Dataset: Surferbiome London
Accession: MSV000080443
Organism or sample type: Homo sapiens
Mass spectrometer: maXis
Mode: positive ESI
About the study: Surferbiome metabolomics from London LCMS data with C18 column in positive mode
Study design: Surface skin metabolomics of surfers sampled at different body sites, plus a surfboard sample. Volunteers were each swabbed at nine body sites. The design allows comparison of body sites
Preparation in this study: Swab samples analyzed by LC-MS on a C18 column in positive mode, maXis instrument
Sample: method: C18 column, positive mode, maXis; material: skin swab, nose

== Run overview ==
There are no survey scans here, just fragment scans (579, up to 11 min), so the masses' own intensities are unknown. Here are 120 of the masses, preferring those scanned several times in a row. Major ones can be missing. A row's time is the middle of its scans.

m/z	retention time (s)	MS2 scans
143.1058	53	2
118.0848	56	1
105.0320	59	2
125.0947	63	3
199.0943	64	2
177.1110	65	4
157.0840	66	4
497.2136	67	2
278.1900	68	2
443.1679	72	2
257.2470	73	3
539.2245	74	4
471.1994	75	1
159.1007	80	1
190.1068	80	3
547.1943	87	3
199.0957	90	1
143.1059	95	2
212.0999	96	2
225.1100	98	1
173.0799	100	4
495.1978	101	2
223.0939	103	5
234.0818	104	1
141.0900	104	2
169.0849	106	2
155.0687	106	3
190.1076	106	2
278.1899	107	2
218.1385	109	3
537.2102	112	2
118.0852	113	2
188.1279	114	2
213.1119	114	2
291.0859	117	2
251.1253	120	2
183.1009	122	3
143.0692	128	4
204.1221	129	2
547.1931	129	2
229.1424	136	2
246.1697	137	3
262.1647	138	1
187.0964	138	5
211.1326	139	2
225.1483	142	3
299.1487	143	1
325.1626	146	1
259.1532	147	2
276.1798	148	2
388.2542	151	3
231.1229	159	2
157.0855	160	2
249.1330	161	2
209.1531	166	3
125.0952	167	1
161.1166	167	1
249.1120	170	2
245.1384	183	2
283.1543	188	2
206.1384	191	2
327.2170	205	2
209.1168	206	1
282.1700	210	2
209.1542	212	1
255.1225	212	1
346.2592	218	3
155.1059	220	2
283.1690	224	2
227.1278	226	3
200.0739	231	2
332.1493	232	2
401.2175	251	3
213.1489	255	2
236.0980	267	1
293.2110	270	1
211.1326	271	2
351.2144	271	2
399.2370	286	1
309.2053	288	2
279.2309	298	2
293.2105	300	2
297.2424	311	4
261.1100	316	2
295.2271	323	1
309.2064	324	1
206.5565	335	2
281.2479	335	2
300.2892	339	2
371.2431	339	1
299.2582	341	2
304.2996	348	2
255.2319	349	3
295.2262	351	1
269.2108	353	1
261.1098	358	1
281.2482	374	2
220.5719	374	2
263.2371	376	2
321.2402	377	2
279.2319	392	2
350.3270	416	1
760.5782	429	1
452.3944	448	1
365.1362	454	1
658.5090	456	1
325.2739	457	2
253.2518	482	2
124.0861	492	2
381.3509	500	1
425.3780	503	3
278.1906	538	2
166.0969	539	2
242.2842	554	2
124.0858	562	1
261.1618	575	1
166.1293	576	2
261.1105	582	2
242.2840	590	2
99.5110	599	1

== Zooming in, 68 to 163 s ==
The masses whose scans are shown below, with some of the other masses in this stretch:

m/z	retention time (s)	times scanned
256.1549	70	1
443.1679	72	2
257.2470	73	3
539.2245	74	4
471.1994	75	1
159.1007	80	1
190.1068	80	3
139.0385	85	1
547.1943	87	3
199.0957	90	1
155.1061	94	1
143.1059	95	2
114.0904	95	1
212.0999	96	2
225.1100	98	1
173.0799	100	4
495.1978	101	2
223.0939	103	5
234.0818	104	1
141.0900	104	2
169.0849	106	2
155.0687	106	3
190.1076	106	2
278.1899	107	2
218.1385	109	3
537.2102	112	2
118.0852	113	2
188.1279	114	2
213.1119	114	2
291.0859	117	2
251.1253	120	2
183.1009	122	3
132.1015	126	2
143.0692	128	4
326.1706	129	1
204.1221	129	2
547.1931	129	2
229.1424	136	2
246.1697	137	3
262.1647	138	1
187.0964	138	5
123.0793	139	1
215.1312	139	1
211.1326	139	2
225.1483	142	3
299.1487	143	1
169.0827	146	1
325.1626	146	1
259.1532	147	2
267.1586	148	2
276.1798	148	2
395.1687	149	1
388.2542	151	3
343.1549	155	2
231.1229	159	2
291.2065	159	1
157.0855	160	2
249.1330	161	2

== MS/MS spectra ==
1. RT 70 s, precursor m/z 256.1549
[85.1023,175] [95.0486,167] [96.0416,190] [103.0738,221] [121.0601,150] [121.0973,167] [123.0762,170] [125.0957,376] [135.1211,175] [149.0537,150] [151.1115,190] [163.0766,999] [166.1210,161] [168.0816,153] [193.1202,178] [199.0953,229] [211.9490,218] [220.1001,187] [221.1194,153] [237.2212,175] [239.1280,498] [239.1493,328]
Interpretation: Best ion formula, uncertain: C13H22NO4+.

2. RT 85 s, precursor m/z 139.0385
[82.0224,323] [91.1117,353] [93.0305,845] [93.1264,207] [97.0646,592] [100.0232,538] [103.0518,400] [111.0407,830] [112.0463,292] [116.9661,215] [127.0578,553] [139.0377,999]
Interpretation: Best ion formula, uncertain: C7H7O3+. A better scan would help confirm this.

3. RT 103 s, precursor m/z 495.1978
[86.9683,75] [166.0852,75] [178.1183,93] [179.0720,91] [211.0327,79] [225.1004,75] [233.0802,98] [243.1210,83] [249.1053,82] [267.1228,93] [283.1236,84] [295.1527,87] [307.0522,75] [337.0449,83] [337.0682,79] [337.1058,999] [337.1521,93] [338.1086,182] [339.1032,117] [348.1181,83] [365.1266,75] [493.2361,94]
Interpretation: Not annotated.

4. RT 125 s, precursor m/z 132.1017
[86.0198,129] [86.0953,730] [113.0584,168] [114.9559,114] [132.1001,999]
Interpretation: Ion C6H14NO2+, likely [M+H]+ of C6H13NO2; structure open. Class: Carboxylic acids and derivatives.
Peaks:
m/z 132.1001 C6H14NO2+ precursor
m/z 86.0953 C5H12N+ (loss of CH2O2)
Possible structures for C6H13NO2 [M+H]+ (probability):
Leucine, CC(C)CC(N)C(=O)O: 29%
Isoleucine, CCC(C)C(N)C(=O)O: 3%
not listed: 68%

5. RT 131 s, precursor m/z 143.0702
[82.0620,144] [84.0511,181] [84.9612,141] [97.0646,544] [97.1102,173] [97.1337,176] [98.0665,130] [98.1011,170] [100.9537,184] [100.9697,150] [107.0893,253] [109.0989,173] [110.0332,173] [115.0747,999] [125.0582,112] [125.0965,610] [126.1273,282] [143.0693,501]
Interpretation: Ion C7H11O3+, likely [M+H]+ of C7H10O3; structure open.

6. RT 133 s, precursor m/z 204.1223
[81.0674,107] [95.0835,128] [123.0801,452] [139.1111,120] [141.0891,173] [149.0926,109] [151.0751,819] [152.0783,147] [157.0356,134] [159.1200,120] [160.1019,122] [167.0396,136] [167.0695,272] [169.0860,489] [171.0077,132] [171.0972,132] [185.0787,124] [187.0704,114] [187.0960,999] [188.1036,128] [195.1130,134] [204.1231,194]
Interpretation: Best ion formula, uncertain: C9H18NO4+.
Peaks:
m/z 204.1231 C9H18NO4+ precursor
m/z 187.0960 C9H15O4+ (loss of NH3)
m/z 169.0860 C9H13O3+ (loss of H2O + NH3)
m/z 151.0751 C9H11O2+ (loss of 2 H2O + NH3)
m/z 123.0801 C8H11O+

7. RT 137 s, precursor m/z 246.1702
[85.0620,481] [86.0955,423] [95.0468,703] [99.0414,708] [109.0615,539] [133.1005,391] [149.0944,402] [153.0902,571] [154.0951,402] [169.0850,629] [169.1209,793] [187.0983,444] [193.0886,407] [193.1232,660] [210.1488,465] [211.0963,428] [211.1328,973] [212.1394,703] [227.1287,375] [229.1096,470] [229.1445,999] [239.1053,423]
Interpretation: The ion is C12H24NO4+. Some main peaks are unassigned, so the spectrum may be mixed.

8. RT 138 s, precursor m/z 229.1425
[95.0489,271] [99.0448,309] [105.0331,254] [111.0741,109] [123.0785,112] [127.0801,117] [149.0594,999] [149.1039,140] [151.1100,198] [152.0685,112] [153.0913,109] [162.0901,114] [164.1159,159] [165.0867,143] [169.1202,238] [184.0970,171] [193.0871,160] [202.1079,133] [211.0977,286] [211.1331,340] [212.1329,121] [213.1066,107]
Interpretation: The ion is C12H21O4+. A better scan would help confirm this. Some main peaks are unassigned, so the spectrum may be mixed.

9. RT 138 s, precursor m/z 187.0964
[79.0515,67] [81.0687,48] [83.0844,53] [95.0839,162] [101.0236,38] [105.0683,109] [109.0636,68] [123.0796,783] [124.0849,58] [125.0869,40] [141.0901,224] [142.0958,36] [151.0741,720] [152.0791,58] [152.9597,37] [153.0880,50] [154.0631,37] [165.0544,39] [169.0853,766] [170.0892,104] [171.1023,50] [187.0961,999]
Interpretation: Ion C9H15O4+, likely [M+H]+ of C9H14O4; structure open.
Peaks:
m/z 187.0961 C9H15O4+ precursor
m/z 169.0853 C9H13O3+ (loss of H2O)
m/z 151.0741 C9H11O2+ (loss of 2 H2O)
m/z 141.0901 C8H13O2+ (loss of CH2O2)
m/z 123.0796 C8H11O+ (loss of CH2O2 + H2O)
m/z 109.0636 C7H9O+ (loss of C2H6O3)
m/z 101.0236 C4H5O3+ (loss of C5H10O)
m/z 83.0844 C6H11+
m/z 81.0687 C6H9+
Possible structures for C9H14O4 [M+H]+ (probability):
3-(7-oxooxepan-2-yl)propanoic acid, O=C(O)CCC1CCCCC(=O)O1: 6%
not listed: 94%

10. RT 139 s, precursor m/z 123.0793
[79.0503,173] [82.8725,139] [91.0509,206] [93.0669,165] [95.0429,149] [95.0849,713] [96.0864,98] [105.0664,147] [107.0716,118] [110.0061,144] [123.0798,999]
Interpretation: Losses from the precursor: CO to 95.0849. Fragments with one fitting formula: 95.0849 C7H11+.

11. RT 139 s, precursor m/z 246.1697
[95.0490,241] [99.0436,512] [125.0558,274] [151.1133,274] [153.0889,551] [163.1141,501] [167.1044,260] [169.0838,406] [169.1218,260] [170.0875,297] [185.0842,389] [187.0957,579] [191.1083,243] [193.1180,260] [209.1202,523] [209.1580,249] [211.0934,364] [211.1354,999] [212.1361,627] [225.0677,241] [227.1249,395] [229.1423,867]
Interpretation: Best ion formula, uncertain: C12H24NO4+. Some main peaks are unassigned, so the spectrum may be mixed.

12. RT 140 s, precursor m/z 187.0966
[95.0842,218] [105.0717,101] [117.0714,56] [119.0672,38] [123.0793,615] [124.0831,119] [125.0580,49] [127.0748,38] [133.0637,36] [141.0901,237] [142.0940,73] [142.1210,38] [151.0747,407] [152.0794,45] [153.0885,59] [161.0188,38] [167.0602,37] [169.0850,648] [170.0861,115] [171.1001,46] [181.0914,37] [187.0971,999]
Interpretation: Ion C9H15O4+, likely [M+H]+ of C9H14O4; structure open.
Peaks:
m/z 187.0971 C9H15O4+ precursor
m/z 169.0850 C9H13O3+ (loss of H2O)
m/z 151.0747 C9H11O2+ (loss of 2 H2O)
m/z 141.0901 C8H13O2+ (loss of CH2O2)
m/z 133.0637 C9H9O+ (loss of 3 H2O)
m/z 127.0748 C7H11O2+ (loss of C2H4O2)
m/z 123.0793 C8H11O+ (loss of CH2O2 + H2O)
m/z 95.0842 C7H11+ (loss of C2H4O4)

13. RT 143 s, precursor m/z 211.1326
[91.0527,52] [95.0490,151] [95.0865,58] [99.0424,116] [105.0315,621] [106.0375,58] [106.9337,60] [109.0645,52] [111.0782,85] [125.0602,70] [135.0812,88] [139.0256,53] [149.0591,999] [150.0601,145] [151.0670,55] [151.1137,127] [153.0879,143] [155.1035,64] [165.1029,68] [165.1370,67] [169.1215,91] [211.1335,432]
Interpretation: The ion is C12H19O3+. A better scan would help confirm this.

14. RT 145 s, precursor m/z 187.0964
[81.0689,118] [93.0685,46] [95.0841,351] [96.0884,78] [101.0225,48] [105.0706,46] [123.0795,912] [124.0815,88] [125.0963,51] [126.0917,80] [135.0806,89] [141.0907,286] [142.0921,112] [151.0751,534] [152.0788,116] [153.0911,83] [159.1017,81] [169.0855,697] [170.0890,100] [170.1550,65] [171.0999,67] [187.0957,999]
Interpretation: The ion is C9H15O4+.
Peaks:
m/z 187.0957 C9H15O4+ precursor
m/z 169.0855 C9H13O3+ (loss of H2O)
m/z 159.1017 C8H15O3+ (loss of CO)
m/z 151.0751 C9H11O2+ (loss of 2 H2O)
m/z 141.0907 C8H13O2+ (loss of CH2O2)
m/z 125.0963 C8H13O+ (loss of CH2O3)
m/z 123.0795 C8H11O+ (loss of CH2O2 + H2O)
m/z 101.0225 C4H5O3+ (loss of C5H10O)
m/z 93.0685 C7H9+ (loss of C2H6O4)
m/z 81.0689 C6H9+

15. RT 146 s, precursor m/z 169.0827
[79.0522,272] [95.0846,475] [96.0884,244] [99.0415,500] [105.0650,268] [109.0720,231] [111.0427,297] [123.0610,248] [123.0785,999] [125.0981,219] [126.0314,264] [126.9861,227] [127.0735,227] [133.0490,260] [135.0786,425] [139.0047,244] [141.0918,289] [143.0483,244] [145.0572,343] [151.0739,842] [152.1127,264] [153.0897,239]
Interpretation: Losses from the precursor: CH2O2 + H2O to 105.0650. Fragments with one fitting formula: 105.0650 C3H9N2O2+.

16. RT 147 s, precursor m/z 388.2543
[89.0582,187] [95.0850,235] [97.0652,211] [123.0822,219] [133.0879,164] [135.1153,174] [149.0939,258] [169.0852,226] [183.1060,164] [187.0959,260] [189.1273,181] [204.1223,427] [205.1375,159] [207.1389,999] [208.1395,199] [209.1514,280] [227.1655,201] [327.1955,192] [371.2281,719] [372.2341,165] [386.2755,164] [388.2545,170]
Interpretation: The ion is C16H38NO9+. A better scan would help confirm this.

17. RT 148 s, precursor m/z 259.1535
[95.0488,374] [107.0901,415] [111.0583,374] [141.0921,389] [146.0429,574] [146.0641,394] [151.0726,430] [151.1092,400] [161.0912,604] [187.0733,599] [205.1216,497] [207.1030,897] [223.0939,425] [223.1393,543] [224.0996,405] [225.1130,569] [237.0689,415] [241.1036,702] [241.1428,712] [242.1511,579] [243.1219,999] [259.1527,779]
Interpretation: Best ion formula, uncertain: C13H23O5+. A better scan would help confirm this. Some main peaks are unassigned, so the spectrum may be mixed.

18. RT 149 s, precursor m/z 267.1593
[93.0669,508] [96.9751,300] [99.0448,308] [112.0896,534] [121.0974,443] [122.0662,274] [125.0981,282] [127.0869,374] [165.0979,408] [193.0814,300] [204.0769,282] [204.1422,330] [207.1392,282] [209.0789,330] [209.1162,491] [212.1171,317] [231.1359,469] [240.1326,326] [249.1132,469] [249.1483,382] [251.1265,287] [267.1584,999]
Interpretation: The ion is C15H23O4+. Some main peaks are unassigned, so the spectrum may be mixed.

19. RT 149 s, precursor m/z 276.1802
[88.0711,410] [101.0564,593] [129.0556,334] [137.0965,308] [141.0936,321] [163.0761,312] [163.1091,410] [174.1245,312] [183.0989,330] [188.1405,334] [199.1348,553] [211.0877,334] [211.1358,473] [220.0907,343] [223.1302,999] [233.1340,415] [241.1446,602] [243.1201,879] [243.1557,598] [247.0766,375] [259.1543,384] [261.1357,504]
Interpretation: Best ion formula, uncertain: C13H26NO5+. Some main peaks are unassigned, so the spectrum may be mixed.

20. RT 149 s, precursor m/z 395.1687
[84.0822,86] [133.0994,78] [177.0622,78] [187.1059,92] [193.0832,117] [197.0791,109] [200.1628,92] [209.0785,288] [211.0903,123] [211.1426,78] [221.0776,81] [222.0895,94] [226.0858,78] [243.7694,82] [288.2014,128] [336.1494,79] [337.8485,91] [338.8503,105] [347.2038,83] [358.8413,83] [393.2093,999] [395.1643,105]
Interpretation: Unassigned.

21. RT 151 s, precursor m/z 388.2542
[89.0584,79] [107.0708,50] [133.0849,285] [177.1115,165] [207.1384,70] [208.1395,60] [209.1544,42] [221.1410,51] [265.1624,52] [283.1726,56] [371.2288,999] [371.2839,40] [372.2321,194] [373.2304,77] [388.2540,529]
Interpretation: The ion is C16H38NO9+. A better scan would help confirm this.

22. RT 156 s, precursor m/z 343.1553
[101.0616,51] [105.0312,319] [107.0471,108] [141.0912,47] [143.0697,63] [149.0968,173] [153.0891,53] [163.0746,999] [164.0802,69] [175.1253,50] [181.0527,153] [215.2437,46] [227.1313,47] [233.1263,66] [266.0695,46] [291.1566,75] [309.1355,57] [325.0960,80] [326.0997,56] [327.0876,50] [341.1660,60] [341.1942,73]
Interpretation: Likely Di(propylene glycol) dibenzoate, CC(COCC(C)OC(=O)c1ccccc1)OC(=O)c1ccccc1 or a close isomer (C20H22O5, [M+H]+).
Peaks:
m/z 163.0746 C10H11O2+
m/z 143.0697 C7H11O3+
m/z 141.0912 C8H13O2+
Possible structures for C20H22O5 [M+H]+ (probability):
Di(propylene glycol) dibenzoate, CC(COCC(C)OC(=O)c1ccccc1)OC(=O)c1ccccc1: 43%
2-(2-benzoyloxypropoxy)propyl benzoate, CC(COC(=O)c1ccccc1)OCC(C)OC(=O)c1ccccc1: 6%
3-(3-benzoyloxypropoxy)propyl benzoate, O=C(OCCCOCCCOC(=O)c1ccccc1)c1ccccc1: 4%
not listed: 47%

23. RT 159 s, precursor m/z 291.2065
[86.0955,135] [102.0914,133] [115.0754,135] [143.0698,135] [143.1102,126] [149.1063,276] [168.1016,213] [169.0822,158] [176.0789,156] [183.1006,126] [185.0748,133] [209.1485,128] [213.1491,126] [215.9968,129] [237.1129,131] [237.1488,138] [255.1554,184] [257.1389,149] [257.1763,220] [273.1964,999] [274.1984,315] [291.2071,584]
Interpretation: Best ion formula, uncertain: C17H27N2O2+.

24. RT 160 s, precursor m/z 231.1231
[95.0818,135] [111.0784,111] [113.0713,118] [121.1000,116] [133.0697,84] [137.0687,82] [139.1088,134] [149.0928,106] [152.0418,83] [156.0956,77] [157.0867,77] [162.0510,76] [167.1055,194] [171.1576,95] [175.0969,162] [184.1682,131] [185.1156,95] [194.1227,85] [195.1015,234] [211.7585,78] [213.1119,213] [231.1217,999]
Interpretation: Best ion formula, uncertain: C11H19O5+.

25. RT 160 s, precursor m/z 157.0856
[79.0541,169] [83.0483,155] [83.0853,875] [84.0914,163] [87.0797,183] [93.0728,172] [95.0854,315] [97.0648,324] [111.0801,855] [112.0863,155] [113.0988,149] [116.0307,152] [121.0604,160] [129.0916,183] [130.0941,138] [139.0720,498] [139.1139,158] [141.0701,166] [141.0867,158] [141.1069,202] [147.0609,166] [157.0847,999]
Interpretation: The ion is C8H13O3+.

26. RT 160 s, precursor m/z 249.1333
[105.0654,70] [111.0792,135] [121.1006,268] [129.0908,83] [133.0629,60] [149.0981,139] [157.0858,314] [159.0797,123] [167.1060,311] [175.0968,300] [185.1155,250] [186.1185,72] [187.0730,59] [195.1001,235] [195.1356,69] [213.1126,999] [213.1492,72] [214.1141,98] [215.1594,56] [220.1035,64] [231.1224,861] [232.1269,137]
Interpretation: The ion is C11H21O6+. A better scan would help confirm this.
Peaks:
m/z 231.1224 C11H19O5+ (loss of H2O)
m/z 195.1001 C11H15O3+ (loss of 3 H2O)
m/z 185.1155 C10H17O3+ (loss of CH2O2 + H2O)
m/z 175.0968 C8H15O4+ (loss of C3H6O2)
m/z 167.1060 C10H15O2+
m/z 159.0797 C11H11O+
m/z 157.0858 C8H13O3+ (loss of C3H8O3)
m/z 129.0908 C7H13O2+
m/z 121.1006 C9H13+
m/z 111.0792 C7H11O+

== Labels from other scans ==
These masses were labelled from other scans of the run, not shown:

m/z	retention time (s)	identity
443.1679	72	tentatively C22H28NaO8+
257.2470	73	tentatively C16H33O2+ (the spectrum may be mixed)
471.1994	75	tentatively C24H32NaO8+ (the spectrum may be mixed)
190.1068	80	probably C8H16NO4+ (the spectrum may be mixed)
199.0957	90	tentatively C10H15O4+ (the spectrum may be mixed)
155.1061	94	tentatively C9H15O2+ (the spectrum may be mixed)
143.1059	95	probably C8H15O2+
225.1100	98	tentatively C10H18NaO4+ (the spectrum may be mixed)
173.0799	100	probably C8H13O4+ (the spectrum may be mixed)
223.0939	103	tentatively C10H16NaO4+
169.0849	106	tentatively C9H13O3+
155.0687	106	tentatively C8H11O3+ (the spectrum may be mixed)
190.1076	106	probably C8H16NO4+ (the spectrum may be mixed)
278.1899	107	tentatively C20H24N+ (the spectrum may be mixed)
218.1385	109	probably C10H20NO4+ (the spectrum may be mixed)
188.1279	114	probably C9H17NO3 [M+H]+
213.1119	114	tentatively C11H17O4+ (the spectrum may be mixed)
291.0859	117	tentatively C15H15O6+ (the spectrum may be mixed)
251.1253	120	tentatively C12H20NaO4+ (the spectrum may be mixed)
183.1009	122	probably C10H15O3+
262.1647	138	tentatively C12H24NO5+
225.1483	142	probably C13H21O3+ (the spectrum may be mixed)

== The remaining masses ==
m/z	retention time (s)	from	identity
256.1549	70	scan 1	tentatively C13H22NO4+
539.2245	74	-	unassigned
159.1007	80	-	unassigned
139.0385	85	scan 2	tentatively C7H7O3+
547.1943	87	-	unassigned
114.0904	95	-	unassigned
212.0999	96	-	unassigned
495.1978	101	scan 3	unassigned
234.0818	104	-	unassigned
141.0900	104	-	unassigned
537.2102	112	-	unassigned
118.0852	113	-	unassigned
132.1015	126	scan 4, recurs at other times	probably C6H13NO2 [M+H]+ (perhaps background, or a peak's tail)
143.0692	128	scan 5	probably C7H10O3 [M+H]+
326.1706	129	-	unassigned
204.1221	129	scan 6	tentatively C9H18NO4+
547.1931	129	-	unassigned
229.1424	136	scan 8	probably C12H21O4+ (the spectrum may be mixed)
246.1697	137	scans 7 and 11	probably C12H24NO4+ (the spectrum may be mixed)
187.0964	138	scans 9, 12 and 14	probably C9H14O4 [M+H]+
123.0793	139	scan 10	unassigned
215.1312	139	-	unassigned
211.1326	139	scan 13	probably C12H19O3+
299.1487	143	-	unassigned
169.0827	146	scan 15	unassigned
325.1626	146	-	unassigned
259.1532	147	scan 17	tentatively C13H23O5+ (the spectrum may be mixed)
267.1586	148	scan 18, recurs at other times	probably C15H23O4+ (the spectrum may be mixed) (perhaps background, or a peak's tail)
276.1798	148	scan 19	tentatively C13H26NO5+ (the spectrum may be mixed)
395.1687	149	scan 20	unassigned
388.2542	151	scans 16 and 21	probably C16H38NO9+
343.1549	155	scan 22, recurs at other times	likely Di(propylene glycol) dibenzoate or an isomer, C20H22O5 [M+H]+, usually a lab contaminant (perhaps background, or a peak's tail)
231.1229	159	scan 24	tentatively C11H19O5+
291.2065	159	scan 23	tentatively C17H27N2O2+
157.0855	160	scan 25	probably C8H13O3+
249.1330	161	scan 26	probably C11H21O6+